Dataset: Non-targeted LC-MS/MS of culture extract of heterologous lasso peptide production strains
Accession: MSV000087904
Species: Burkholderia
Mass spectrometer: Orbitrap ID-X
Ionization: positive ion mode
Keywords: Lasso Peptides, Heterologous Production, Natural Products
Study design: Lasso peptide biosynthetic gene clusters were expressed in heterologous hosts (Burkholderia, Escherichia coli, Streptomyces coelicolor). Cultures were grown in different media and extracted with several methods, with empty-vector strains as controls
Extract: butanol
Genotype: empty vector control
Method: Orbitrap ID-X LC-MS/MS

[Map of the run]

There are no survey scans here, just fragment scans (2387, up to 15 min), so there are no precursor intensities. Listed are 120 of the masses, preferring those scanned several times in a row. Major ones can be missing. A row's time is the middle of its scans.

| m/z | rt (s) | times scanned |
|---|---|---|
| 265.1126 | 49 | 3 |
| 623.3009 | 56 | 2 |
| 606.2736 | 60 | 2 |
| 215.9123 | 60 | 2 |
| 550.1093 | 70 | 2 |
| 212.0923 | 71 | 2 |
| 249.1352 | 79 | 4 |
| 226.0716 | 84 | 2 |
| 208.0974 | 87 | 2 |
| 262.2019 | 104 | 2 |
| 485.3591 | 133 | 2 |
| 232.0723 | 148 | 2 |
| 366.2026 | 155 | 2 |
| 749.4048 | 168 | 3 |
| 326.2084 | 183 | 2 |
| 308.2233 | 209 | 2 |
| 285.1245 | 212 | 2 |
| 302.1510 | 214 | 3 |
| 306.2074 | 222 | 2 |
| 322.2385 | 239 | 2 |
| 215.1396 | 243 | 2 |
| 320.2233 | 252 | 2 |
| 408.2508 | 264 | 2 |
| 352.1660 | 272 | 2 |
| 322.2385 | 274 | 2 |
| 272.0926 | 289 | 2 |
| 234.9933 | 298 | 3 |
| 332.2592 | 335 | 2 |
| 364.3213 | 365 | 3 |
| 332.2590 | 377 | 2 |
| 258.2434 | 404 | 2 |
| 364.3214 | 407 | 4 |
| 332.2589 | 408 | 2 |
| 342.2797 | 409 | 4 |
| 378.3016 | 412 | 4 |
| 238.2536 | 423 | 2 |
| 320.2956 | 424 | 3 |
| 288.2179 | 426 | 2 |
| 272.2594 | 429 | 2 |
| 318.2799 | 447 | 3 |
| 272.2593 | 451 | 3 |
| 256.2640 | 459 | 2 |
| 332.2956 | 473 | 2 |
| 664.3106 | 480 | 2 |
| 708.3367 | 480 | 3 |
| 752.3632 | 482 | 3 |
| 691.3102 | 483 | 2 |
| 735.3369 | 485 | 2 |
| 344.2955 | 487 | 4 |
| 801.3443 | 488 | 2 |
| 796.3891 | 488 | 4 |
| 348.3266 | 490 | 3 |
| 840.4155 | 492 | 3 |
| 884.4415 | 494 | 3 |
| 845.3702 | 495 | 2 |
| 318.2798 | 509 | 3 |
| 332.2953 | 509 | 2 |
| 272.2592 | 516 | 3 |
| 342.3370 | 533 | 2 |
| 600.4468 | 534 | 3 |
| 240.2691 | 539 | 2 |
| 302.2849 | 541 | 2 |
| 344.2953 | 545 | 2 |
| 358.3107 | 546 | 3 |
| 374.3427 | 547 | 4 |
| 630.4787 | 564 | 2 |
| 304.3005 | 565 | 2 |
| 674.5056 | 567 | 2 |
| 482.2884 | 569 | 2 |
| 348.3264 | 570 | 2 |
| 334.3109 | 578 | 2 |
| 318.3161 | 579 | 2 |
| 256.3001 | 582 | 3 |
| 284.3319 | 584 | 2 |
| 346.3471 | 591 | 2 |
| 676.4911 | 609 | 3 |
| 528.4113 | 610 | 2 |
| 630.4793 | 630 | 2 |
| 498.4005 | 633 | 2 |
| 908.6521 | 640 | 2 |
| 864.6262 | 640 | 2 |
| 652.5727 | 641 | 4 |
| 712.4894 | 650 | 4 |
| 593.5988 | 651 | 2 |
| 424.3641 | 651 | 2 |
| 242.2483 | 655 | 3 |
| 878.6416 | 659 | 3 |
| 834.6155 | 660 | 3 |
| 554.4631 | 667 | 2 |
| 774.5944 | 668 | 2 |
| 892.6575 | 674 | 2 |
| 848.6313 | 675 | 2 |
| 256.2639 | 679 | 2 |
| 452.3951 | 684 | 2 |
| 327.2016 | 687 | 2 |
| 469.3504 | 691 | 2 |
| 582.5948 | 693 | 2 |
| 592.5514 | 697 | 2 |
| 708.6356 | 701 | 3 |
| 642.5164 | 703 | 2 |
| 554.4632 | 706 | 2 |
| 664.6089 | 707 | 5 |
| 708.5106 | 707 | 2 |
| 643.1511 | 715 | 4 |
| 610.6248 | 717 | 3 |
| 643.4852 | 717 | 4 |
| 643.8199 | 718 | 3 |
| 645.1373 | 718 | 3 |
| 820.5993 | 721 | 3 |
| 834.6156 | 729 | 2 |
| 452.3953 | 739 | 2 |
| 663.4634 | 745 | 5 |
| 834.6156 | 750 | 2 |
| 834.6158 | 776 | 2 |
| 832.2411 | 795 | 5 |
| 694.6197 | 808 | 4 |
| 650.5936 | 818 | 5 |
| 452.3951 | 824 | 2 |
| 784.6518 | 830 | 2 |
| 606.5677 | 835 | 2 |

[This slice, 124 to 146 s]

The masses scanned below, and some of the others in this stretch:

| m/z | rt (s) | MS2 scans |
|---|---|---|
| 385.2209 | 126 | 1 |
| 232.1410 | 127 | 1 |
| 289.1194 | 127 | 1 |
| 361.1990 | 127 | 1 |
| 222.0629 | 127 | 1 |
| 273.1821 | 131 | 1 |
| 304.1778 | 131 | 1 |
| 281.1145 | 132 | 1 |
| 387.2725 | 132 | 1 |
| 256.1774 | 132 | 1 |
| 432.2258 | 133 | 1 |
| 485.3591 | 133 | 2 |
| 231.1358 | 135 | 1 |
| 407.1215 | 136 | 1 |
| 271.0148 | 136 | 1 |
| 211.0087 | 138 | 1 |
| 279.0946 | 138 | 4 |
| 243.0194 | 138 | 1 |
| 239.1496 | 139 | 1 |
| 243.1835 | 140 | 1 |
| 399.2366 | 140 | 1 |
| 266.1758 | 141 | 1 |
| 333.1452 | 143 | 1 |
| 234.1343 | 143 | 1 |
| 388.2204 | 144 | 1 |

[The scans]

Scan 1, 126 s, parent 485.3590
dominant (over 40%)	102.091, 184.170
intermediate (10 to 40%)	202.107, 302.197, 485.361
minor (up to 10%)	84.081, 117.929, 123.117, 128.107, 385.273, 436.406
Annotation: C26H49N2O6+; most likely C26H48N2O6 as [M+H]+. No structure assigned. Confidence 0.98. Class: Piperidines.
Assigned peaks: 84.081 C5H10N+; 102.091 C5H12NO+; 123.117 C9H15+; 128.107 C7H14NO+; 184.170 C11H22NO+; 202.107 C9H16NO4+; 385.273 C25H37O3+; 485.361 C26H49N2O6+ (precursor)
Candidates for C26H48N2O6 [M+H]+, with the chance of each: CC1(C)CC(OC(=O)CCC(=O)OC2CC(C)(C)N(CCO)C(C)(C)C2)CC(C)(C)N1CCO 0.49; CCON1C(C)(C)CC(OC(=O)CCC(=O)OC2CC(C)(C)N(OCC)C(C)(C)C2)CC1(C)C 0.05; other 0.46

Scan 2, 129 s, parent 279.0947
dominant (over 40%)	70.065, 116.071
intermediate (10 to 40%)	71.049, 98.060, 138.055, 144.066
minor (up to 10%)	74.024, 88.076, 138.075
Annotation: Ion formula probably C11H16N2NaO5+. This ion alone may not settle the call. Confidence 0.62.
Assigned peaks: 70.065 C4H8N+; 71.049 C4H7O+; 74.024 C2H4NO2+; 88.076 C4H10NO+; 98.060 C5H8NO+; 116.071 C5H10NO2+; 138.055 C7H8NO2+; 144.066 C6H10NO3+

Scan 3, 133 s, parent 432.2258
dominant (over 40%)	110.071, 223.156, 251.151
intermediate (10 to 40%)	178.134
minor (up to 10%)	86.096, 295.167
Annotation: [M+H]+ of C21H29N5O5; a weak lead is CCC(C)C(NC(=O)C(N)Cc1cnc[nH]1)C(=O)NC(Cc1ccc(O)cc1)C(=O)O or something close to it. Confidence 0.52.
Assigned peaks: 86.096 C5H12N+; 110.071 C5H8N3+; 178.134 C10H16N3+; 251.151 C14H21NO3+•
Candidates for C21H29N5O5 [M+H]+, with the chance of each: CCC(C)C(NC(=O)C(N)Cc1cnc[nH]1)C(=O)NC(Cc1ccc(O)cc1)C(=O)O 0.06; CC(C)CC(NC(=O)C(N)Cc1cnc[nH]1)C(=O)NC(Cc1ccc(O)cc1)C(=O)O 0.04; other 0.90

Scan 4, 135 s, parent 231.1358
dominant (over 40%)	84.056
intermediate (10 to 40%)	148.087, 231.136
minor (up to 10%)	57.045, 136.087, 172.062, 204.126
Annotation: C11H15N6+; most likely C11H14N6 as [M+H]+. No structure assigned. Confidence 0.89.
Assigned peaks: 57.045 C2H5N2+; 84.056 C3H6N3+; 136.087 C7H10N3+ loss of C4H5N3; 148.087 C8H10N3+ loss of C3H5N3; 172.062 C8H6N5+ loss of C3H9N; 231.136 C11H15N6+ (precursor)
Candidates for C11H14N6 [M+H]+, with the chance of each: Cn1cnnc1CNc1ncnc2c1CCC2 0.15; Cc1c(C#N)c(N)n(Cc2nncn2C)c1C 0.07; CNc1ccc(Nc2ncnc(NC)n2)cc1 0.05; other 0.73

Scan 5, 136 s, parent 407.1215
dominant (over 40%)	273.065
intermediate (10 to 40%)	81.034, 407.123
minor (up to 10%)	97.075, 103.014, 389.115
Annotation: Low-mass fragments fit 97.075 C5H9N2+, 81.034 C5H5O+. Formula: undetermined. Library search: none.

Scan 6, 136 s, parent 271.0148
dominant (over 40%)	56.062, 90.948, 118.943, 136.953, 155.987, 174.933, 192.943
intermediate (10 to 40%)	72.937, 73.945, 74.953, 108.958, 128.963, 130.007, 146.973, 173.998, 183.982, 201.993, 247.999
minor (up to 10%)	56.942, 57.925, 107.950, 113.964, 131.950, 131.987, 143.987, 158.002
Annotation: Likely inorganic or metal-containing ion. Confidence 0.65.

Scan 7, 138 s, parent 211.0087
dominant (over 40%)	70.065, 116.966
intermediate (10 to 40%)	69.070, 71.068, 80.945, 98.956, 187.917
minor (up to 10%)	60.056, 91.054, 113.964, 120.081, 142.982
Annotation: Formula: undetermined. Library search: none.

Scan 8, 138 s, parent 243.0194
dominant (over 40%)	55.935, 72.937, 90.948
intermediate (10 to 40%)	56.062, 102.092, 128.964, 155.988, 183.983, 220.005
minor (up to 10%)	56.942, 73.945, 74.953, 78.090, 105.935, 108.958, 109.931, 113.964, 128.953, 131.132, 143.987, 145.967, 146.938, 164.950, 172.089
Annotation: Likely inorganic or metal-containing ion. Confidence 0.65.

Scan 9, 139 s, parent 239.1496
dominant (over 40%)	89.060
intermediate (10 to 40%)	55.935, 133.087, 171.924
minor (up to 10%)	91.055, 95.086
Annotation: Likely pentaethylene glycol, OCCOCCOCCOCCOCCO (C10H22O6, [M+H]+). Confidence 0.76.
Assigned peaks: 89.060 C4H9O2+ (piece *CCOCCO); 91.055 C7H7+; 95.086 C7H11+; 133.087 C6H13O3+ (piece *CCOCCOCCO)
Candidates for C10H22O6 [M+H]+, with the chance of each: pentaethylene glycol, OCCOCCOCCOCCOCCO 0.76; other 0.24

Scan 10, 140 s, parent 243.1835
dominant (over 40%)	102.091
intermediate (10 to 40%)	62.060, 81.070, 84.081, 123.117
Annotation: Low-mass fragments fit 123.117 C9H15+, 84.081 C5H10N+, 81.070 C6H9+. Formula: undetermined. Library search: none.

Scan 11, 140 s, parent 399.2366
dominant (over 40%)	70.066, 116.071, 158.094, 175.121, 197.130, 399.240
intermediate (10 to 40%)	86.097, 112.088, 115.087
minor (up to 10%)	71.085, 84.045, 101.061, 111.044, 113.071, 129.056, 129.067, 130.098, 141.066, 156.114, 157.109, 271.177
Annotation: Level 2: Pyroglutamylisoleucylarginine | C17H30N6O5 | [M+H]+ | CCC(C)C(NC(=O)C1CCC(=O)N1)C(=O)NC(CCCN=C(N)N)C(=O)O Regioisomers cannot be ruled out by MS2.
Assigned peaks: 70.066 C4H8N+; 84.045 C4H6NO+; 86.097 C5H12N+; 112.088 C5H10N3+; 113.071 C5H9N2O+; 115.087 C5H11N2O+; 116.071 C5H10NO2+; 129.067 C5H9N2O2+; 130.098 C5H12N3O+; 141.066 C6H9N2O2+; 156.114 C7H14N3O+

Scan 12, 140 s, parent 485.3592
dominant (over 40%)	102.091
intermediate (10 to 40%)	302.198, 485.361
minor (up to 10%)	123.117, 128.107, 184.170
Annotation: Likely CC1(C)CC(OC(=O)CCC(=O)OC2CC(C)(C)N(CCO)C(C)(C)C2)CC(C)(C)N1CCO (C26H48N2O6, [M+H]+). Confidence 0.72. Class: Piperidines.
Assigned peaks: 102.091 C5H12NO+; 123.117 C9H15+; 128.107 C7H14NO+; 184.170 C11H22NO+ (piece *C1CC(C)(C)N(CCO)C(C)(C)C1); 485.361 C26H49N2O6+ (precursor)
Candidates for C26H48N2O6 [M+H]+, with the chance of each: CC1(C)CC(OC(=O)CCC(=O)OC2CC(C)(C)N(CCO)C(C)(C)C2)CC(C)(C)N1CCO 0.72; CCON1C(C)(C)CC(OC(=O)CCC(=O)OC2CC(C)(C)N(OCC)C(C)(C)C2)CC1(C)C 0.04; other 0.24

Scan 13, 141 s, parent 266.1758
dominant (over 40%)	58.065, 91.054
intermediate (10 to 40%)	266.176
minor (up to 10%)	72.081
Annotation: The ion is C15H24NO3+. Confidence 1.00.
Assigned peaks: 58.065 C3H8N+; 72.081 C4H10N+; 91.054 C7H7+; 266.176 C15H24NO3+ (precursor)

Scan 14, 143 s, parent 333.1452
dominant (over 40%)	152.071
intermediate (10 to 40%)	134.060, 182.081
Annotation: Ion formula probably C17H21N2O5+. Confidence 0.66.
Assigned peaks: 134.060 C8H8NO+; 152.071 C8H10NO2+; 182.081 C9H12NO3+
Candidates for C17H20N2O5 [M+H]+, with the chance of each: Cc1ncc(CO)c(CNC(Cc2ccc(O)cc2)C(=O)O)c1O 0.12; other 0.88

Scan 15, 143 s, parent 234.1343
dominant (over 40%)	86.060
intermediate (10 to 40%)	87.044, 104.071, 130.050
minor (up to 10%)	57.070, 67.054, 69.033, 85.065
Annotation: Putatively Hopantenic acid (C10H19NO5, [M+H]+): CC(C)(CO)C(O)C(=O)NCCCC(=O)O.
Assigned peaks: 57.070 C4H9+; 67.054 C5H7+; 69.033 C4H5O+; 85.065 C5H9O+; 86.060 C4H8NO+; 87.044 C4H7O2+ (piece *CCCC(=O)O); 104.071 C4H10NO2+ (piece *NCCCC(=O)O); 130.050 C5H8NO3+ (piece *C(=O)NCCCC(=O)O)

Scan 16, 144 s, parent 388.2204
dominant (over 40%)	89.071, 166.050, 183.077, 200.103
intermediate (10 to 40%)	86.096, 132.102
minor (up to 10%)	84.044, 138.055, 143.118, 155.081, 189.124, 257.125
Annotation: C16H30N5O6+; most likely C16H29N5O6 as [M+H]+. No structure assigned. Confidence 1.00. Class: Polypeptides.
Assigned peaks: 84.044 C4H6NO+; 86.096 C5H12N+; 89.071 C3H9N2O+; 132.102 C6H14NO2+; 138.055 C7H8NO2+; 143.118 C7H15N2O+; 155.081 C7H11N2O2+; 166.050 C8H8NO3+; 183.077 C8H11N2O3+; 189.124 C8H17N2O3+; 200.103 C8H14N3O3+; 257.125 C10H17N4O4+

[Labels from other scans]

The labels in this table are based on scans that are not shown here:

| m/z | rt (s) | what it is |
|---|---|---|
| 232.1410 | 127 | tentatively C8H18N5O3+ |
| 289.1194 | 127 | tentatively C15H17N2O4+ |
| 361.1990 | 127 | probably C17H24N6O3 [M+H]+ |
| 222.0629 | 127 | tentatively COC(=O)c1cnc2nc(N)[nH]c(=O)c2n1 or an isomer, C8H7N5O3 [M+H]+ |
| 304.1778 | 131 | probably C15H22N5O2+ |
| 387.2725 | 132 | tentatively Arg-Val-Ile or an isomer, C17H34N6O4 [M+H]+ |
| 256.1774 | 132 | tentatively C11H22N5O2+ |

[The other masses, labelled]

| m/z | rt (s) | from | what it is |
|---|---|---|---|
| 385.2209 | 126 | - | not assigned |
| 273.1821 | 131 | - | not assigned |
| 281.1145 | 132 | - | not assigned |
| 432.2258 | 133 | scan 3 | tentatively CCC(C)C(NC(=O)C(N)Cc1cnc[nH]1)C(=O)NC(Cc1ccc(O)cc1)C(=O)O or an isomer, C21H29N5O5 [M+H]+ |
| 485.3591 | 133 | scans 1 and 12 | likely CC1(C)CC(OC(=O)CCC(=O)OC2CC(C)(C)N(CCO)C(C)(C)C2)CC(C)(C)N1CCO, C26H48N2O6 [M+H]+, usually a lab contaminant |
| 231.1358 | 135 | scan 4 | probably C11H14N6 [M+H]+ |
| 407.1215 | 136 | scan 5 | not assigned |
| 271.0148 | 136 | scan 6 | probably an inorganic or metal-containing ion |
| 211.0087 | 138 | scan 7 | not assigned |
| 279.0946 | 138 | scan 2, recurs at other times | tentatively C11H16N2NaO5+ (perhaps background, or a peak's tail) |
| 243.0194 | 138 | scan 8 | probably an inorganic or metal-containing ion |
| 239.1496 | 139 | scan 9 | likely pentaethylene glycol, C10H22O6 [M+H]+, usually a lab contaminant |
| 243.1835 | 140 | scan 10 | not assigned |
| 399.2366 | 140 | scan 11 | putatively Pyroglutamylisoleucylarginine or an isomer, C17H30N6O5 [M+H]+ |
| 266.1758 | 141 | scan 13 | C15H24NO3+ |
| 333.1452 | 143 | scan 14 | tentatively C17H21N2O5+ |
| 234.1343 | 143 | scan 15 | putatively Hopantenic acid, C10H19NO5 [M+H]+ |
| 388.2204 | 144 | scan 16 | probably C16H29N5O6 [M+H]+ |